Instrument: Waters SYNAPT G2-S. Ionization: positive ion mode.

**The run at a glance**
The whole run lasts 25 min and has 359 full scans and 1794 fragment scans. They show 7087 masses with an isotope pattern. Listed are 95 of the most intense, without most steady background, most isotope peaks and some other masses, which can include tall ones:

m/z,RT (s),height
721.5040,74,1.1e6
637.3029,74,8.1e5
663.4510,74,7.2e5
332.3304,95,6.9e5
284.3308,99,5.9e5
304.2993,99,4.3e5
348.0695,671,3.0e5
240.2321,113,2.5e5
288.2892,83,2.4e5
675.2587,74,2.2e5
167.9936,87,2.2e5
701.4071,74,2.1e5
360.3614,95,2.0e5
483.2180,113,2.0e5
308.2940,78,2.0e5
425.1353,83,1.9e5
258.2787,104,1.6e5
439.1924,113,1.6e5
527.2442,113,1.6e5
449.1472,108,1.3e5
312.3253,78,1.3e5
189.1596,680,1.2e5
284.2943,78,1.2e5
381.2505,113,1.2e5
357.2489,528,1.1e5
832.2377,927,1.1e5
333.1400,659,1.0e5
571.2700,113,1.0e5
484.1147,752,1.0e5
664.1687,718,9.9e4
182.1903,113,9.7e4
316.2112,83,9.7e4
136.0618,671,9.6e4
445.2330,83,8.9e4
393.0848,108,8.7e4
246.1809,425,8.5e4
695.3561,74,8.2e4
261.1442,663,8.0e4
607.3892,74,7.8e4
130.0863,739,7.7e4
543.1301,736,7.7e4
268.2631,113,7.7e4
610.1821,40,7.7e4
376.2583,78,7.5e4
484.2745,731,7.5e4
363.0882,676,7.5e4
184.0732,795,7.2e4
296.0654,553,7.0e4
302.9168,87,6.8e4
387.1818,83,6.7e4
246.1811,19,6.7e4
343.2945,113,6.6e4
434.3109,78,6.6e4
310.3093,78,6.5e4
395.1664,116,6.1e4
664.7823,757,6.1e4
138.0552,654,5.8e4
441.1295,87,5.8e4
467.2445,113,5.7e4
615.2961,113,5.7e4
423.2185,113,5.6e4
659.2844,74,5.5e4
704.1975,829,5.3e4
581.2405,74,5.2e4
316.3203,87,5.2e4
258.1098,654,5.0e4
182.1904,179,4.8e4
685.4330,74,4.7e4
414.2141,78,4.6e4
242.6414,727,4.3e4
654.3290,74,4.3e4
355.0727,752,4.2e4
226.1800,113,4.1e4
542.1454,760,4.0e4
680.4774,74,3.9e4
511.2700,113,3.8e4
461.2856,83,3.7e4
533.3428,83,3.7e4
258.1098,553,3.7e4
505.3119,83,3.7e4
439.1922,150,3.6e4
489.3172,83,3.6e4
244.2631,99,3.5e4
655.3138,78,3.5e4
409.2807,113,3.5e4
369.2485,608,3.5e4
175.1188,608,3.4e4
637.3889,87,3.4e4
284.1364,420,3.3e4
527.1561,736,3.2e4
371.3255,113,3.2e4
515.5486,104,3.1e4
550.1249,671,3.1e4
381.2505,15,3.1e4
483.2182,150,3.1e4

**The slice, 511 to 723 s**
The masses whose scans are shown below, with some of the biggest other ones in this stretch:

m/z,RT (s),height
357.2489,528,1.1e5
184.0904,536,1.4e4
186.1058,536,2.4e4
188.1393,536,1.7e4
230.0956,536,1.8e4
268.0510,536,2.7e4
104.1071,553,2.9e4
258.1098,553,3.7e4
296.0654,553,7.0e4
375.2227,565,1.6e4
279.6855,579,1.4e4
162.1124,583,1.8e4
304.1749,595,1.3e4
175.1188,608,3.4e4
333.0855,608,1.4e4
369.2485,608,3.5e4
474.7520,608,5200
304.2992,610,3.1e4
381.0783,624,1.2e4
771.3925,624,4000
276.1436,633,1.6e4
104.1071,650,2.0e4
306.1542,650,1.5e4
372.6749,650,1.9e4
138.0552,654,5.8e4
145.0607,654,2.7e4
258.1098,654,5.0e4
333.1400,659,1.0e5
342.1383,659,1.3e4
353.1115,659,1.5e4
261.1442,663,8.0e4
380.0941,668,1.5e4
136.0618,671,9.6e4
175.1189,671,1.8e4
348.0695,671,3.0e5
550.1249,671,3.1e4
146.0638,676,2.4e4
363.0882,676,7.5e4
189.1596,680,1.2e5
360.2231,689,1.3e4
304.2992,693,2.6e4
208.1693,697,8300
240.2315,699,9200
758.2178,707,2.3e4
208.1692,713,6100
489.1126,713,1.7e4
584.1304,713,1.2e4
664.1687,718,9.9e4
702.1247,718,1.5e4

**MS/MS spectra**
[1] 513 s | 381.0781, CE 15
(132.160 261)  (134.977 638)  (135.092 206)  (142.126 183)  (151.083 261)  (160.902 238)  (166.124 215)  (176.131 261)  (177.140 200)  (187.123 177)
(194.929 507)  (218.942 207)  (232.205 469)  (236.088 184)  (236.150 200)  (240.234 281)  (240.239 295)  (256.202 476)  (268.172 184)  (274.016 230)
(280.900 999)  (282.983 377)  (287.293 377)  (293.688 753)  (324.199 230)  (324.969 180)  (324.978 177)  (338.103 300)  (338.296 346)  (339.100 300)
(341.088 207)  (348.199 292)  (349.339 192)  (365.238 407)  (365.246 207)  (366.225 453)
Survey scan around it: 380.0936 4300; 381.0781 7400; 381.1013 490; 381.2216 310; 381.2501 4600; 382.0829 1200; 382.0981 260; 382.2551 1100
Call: Fragments with one fitting formula: 166.124 C10H16NO+, 135.092 C8H11N2+. Formula: undetermined. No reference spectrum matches. The spectrum may be mixed.

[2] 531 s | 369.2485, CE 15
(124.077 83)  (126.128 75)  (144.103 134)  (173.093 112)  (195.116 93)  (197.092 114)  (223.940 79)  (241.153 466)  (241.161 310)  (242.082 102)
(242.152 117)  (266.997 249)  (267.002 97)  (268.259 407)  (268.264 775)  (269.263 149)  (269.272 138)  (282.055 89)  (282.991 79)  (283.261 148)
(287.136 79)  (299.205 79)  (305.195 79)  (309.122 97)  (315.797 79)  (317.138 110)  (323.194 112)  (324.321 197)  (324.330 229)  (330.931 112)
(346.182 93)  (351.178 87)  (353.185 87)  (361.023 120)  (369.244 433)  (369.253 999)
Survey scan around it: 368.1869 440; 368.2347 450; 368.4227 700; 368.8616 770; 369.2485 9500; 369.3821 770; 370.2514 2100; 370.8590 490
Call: Fragments with one fitting formula: 144.103 C7H14NO2+, 126.128 C8H16N+, 124.077 C7H10NO+. Formula: undetermined. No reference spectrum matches.

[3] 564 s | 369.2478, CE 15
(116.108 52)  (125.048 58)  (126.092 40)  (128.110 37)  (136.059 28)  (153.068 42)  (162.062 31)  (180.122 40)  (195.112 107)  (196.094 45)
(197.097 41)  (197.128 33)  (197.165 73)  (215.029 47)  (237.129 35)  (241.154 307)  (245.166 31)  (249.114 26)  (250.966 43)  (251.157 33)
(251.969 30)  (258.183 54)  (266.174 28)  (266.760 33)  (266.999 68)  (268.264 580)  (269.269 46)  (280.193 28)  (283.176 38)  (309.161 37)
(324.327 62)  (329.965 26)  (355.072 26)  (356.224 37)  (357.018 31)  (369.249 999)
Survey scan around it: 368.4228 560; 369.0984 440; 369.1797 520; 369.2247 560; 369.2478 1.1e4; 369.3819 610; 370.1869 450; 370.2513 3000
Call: Fragments with one fitting formula: 116.108 C6H14NO+. Candidate ion formulas, none certain: C18H33N4O4+, score 0.11. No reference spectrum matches.

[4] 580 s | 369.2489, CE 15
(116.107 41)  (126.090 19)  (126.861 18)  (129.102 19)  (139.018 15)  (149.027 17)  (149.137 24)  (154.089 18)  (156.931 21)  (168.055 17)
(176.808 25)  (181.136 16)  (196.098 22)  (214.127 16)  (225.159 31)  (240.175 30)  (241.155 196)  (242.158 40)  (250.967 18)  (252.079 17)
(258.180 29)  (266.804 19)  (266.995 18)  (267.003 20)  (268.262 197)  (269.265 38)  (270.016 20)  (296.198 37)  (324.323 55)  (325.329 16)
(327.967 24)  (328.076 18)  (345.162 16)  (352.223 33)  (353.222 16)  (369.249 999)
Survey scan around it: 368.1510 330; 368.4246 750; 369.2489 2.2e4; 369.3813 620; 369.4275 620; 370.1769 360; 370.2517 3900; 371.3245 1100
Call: Neutral losses: NH3 to 352.223. Candidate ion formulas, none certain: C18H33N4O4+, score 0.78. If right, neutral C18H32N4O4, [M+H]+. Under C18H33N4O4+: fragment formulas: 352.223 C18H30N3O4+, 296.198 C15H26N3O3+, 258.180 C12H24N3O3+, 241.155 C12H21N2O3+, 240.175 C17H22N+, 225.159 C12H21N2O2+, 196.098 C10H14NO3+, 168.055 C10H6N3+, 129.102 C6H13N2O+, 116.107 C6H14NO+. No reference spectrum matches.

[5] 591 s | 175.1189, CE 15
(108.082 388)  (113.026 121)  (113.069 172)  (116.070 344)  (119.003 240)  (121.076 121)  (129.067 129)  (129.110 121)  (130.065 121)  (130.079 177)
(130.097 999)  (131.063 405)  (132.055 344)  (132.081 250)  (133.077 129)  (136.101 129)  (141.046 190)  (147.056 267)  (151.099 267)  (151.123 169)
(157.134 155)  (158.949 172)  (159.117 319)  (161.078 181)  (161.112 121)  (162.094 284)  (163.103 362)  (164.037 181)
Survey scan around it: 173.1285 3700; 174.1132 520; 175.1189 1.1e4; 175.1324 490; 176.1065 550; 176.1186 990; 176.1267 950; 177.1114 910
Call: [M+H]+ of C6H14N4O2; best candidate, uncertain: Arginine, NC(N)=NCCCC(N)C(=O)O. Much of the strong signal is not assigned to this ion.

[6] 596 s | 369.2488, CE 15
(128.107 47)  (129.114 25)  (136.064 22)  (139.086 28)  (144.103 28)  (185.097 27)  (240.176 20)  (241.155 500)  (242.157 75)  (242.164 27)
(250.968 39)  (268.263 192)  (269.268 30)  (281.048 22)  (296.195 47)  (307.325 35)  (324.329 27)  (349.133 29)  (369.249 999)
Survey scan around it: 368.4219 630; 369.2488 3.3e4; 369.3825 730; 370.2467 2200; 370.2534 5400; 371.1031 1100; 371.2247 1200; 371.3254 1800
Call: Fragments with one fitting formula: 144.103 C7H14NO2+. Candidate ion formulas, none certain: C18H33N4O4+, score 0.24. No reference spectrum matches.

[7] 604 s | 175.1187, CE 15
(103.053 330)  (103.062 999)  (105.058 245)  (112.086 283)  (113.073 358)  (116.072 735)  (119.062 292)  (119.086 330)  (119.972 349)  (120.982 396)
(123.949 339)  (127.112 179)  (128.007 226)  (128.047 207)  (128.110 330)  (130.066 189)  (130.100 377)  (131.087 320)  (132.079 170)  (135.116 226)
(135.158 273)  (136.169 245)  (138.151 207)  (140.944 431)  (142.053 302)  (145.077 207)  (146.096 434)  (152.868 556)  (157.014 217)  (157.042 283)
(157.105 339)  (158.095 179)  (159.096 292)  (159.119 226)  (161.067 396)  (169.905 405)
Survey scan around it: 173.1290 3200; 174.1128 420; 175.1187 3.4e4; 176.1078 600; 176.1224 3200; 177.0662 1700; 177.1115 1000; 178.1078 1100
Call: Tentative composition C6H15N4O2+. Much of the strong signal is not assigned to this ion.

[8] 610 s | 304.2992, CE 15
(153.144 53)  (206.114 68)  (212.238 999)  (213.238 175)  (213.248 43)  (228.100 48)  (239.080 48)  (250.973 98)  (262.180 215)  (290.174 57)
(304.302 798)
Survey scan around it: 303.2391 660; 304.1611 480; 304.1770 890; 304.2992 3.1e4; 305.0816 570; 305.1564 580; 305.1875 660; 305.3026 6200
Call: [M]+ of C21H38N; a weak lead is Benzododecinium, CCCCCCCCCCCC[N+](C)(C)Cc1ccccc1 or something close to it. Class: Benzene and substituted derivatives.
Assigned peaks:
  212.238 = C14H30N+
  304.302 = C21H38N+ precursor

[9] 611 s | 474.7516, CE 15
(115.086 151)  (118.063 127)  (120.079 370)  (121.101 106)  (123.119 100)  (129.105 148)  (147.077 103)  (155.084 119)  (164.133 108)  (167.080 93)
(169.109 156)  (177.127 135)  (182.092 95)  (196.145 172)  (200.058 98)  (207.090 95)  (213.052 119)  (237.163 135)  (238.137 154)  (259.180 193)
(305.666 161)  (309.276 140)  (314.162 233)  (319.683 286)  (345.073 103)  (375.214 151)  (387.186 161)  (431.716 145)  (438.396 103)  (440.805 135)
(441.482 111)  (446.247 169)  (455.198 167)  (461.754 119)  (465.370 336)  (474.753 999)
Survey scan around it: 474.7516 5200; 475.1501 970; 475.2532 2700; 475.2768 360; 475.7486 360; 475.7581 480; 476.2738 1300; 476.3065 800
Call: Reads as multiply charged ion. This ion alone may not settle the call. The spectrum may be mixed.

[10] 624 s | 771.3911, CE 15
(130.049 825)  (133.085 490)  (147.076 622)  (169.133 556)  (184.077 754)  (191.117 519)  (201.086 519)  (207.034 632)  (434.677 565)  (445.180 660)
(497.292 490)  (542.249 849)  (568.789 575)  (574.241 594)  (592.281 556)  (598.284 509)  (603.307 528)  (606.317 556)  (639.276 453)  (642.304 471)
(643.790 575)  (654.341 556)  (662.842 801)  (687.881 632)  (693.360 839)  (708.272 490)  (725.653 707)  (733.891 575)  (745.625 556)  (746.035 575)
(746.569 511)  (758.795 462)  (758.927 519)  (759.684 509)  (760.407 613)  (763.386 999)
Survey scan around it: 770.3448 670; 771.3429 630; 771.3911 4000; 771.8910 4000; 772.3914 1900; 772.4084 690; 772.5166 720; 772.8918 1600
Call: Reads as multiply charged ion. This ion alone may not settle the call. The spectrum may be mixed.

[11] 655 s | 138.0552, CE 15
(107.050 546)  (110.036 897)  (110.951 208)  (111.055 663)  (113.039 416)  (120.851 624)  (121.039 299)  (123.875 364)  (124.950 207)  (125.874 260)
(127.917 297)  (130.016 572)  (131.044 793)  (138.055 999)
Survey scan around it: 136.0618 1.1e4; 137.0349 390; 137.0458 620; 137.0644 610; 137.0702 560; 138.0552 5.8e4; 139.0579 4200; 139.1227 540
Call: Fragments with one fitting formula: 107.050 C7H7O+. Formula: undetermined. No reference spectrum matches.

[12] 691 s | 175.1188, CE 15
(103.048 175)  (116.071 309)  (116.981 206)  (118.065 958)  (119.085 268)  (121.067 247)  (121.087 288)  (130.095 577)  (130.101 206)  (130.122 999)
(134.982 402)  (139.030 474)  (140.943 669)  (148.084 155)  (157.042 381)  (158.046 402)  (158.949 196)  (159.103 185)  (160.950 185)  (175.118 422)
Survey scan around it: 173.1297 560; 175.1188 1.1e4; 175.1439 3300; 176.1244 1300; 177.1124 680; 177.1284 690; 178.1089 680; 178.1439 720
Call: [M+H]+ of C6H14N4O2; a weak lead is Arginine, NC(N)=NCCCC(N)C(=O)O or something close to it. Much of the strong signal is not assigned to this ion.

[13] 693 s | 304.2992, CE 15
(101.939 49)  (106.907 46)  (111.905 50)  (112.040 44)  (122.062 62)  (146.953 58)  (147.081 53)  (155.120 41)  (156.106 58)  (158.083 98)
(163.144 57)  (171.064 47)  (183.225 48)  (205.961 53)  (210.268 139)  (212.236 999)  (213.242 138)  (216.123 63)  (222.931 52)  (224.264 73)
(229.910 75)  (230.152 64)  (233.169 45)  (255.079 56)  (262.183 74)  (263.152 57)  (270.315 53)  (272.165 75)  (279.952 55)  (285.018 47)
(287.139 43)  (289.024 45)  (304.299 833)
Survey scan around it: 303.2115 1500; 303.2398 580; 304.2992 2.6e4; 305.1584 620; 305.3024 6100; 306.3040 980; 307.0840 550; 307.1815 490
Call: Tentative composition C21H38N+.

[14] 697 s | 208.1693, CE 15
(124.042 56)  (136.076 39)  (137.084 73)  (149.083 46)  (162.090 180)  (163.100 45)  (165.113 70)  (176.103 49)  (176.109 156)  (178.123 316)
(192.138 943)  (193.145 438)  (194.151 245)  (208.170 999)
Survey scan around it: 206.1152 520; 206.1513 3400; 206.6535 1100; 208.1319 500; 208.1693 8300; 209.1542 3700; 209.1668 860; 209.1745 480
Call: Tentative composition C13H22NO+.
Structure candidates for C13H21NO [M+H]+, most likely first:
  CC(C)(C)c1ccc(O)c(C(C)(C)C)n1 (in silico): 0.13
  something else: 0.87
Assigned peaks:
  136.076 = C8H10NO+
  178.123 = C11H16NO+
  192.138 = C12H18NO+
  193.145 = C12H19NO+•
  208.170 = C13H22NO+ precursor

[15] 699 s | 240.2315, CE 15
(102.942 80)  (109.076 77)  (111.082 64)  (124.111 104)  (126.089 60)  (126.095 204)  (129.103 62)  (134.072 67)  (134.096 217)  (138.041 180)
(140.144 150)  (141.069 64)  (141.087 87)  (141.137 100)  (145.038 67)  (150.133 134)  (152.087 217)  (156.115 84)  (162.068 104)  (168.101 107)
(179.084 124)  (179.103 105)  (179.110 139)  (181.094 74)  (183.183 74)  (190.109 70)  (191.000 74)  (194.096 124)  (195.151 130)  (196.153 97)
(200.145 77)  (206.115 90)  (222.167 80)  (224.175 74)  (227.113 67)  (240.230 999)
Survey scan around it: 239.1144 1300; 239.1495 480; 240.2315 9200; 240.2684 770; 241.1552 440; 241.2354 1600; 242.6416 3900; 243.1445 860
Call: Fragments with one fitting formula: 140.144 C9H18N+. Formula: undetermined. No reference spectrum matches.

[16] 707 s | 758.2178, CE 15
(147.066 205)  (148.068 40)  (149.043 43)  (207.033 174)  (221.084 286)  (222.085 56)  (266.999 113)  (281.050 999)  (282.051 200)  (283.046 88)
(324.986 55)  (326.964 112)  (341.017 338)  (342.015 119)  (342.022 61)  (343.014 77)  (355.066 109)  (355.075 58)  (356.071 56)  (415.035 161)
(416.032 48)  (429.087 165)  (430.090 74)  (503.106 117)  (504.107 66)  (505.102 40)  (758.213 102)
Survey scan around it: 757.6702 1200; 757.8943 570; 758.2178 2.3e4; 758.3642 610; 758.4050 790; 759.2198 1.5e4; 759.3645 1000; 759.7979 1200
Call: Reads as siloxane background ion.

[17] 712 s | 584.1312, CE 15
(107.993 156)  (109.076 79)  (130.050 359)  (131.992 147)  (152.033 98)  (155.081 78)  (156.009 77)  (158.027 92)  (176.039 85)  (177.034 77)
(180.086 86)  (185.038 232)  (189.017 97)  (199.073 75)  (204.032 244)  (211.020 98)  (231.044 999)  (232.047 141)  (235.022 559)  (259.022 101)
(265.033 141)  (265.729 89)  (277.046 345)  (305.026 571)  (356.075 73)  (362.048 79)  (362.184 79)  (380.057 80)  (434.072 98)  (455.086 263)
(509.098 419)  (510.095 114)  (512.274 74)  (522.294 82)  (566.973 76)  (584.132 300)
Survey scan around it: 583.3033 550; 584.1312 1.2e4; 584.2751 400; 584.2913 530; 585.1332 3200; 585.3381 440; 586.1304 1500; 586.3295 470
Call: Fragments with one fitting formula: 130.050 C5H8NO3+, 109.076 C6H9N2+. Formula: undetermined. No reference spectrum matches.

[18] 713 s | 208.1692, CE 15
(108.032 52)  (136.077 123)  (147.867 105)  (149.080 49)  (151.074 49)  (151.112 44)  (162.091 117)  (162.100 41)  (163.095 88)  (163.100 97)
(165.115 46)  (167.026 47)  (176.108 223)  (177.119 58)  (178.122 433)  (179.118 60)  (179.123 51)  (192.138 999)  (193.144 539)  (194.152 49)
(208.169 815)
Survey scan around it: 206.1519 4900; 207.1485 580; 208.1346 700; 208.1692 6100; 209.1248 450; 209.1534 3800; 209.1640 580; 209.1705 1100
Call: Tentative composition C13H22NO+. A better scan would help confirm this.
Assigned peaks:
  136.077 = C8H10NO+
  151.112 = C10H15O+
  178.122 = C11H16NO+
  192.138 = C12H18NO+
  208.169 = C13H22NO+ precursor

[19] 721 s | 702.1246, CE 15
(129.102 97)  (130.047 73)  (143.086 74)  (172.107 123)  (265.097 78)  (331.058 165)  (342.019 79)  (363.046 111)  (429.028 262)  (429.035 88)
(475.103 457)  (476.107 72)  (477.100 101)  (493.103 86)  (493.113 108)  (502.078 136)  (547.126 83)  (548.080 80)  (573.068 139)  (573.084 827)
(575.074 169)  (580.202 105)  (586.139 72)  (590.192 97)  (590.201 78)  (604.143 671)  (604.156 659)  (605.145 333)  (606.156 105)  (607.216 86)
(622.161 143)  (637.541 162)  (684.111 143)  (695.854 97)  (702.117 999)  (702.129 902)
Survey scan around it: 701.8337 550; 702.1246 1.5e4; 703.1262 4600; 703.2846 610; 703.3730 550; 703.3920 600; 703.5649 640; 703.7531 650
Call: Neutral losses: HPO3 to 622.161, C5H7NO3 to 573.084. Fragments with one fitting formula: 143.086 C11H11+. Formula: undetermined. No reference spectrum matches.

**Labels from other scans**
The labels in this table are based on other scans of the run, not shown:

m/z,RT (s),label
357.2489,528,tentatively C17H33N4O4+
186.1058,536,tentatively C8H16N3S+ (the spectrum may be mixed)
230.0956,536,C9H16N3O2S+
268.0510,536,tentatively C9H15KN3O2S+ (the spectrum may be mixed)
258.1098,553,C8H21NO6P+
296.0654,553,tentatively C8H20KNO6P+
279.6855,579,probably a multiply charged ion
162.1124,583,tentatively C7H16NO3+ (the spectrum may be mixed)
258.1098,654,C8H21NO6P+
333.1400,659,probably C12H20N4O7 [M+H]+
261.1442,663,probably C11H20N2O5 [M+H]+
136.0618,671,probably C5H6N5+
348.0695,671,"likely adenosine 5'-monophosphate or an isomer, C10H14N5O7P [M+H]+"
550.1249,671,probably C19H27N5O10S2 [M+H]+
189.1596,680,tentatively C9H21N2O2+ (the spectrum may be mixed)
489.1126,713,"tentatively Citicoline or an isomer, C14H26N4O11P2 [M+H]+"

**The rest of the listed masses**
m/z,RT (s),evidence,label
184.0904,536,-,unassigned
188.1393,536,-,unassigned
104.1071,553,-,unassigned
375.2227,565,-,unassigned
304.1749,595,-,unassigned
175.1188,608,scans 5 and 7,"tentatively Arginine, C6H14N4O2 [M+H]+ (the spectrum may be mixed)"
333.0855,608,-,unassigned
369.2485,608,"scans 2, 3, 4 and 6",unassigned
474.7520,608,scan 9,probably a multiply charged ion
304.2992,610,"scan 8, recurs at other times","tentatively Benzododecinium or an isomer, C21H38N [M]+, usually a lab contaminant (perhaps background, or a peak's tail)"
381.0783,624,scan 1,unassigned
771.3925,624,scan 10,probably a multiply charged ion
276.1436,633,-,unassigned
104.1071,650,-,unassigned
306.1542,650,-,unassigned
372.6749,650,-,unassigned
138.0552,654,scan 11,unassigned
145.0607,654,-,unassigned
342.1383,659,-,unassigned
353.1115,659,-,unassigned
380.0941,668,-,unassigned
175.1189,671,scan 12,"tentatively Arginine or an isomer, C6H14N4O2 [M+H]+ (the spectrum may be mixed)"
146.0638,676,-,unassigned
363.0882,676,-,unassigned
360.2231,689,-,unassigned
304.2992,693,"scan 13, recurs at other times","tentatively C21H38N+ (perhaps background, or a peak's tail)"
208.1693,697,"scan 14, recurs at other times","tentatively C13H22NO+ (perhaps background, or a peak's tail)"
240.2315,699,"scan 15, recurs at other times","unassigned (perhaps background, or a peak's tail)"
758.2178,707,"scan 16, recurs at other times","probably a siloxane background ion (perhaps background, or a peak's tail)"
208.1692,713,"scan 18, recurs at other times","tentatively C13H22NO+ (perhaps background, or a peak's tail)"
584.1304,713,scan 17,unassigned
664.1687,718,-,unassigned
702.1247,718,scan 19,unassigned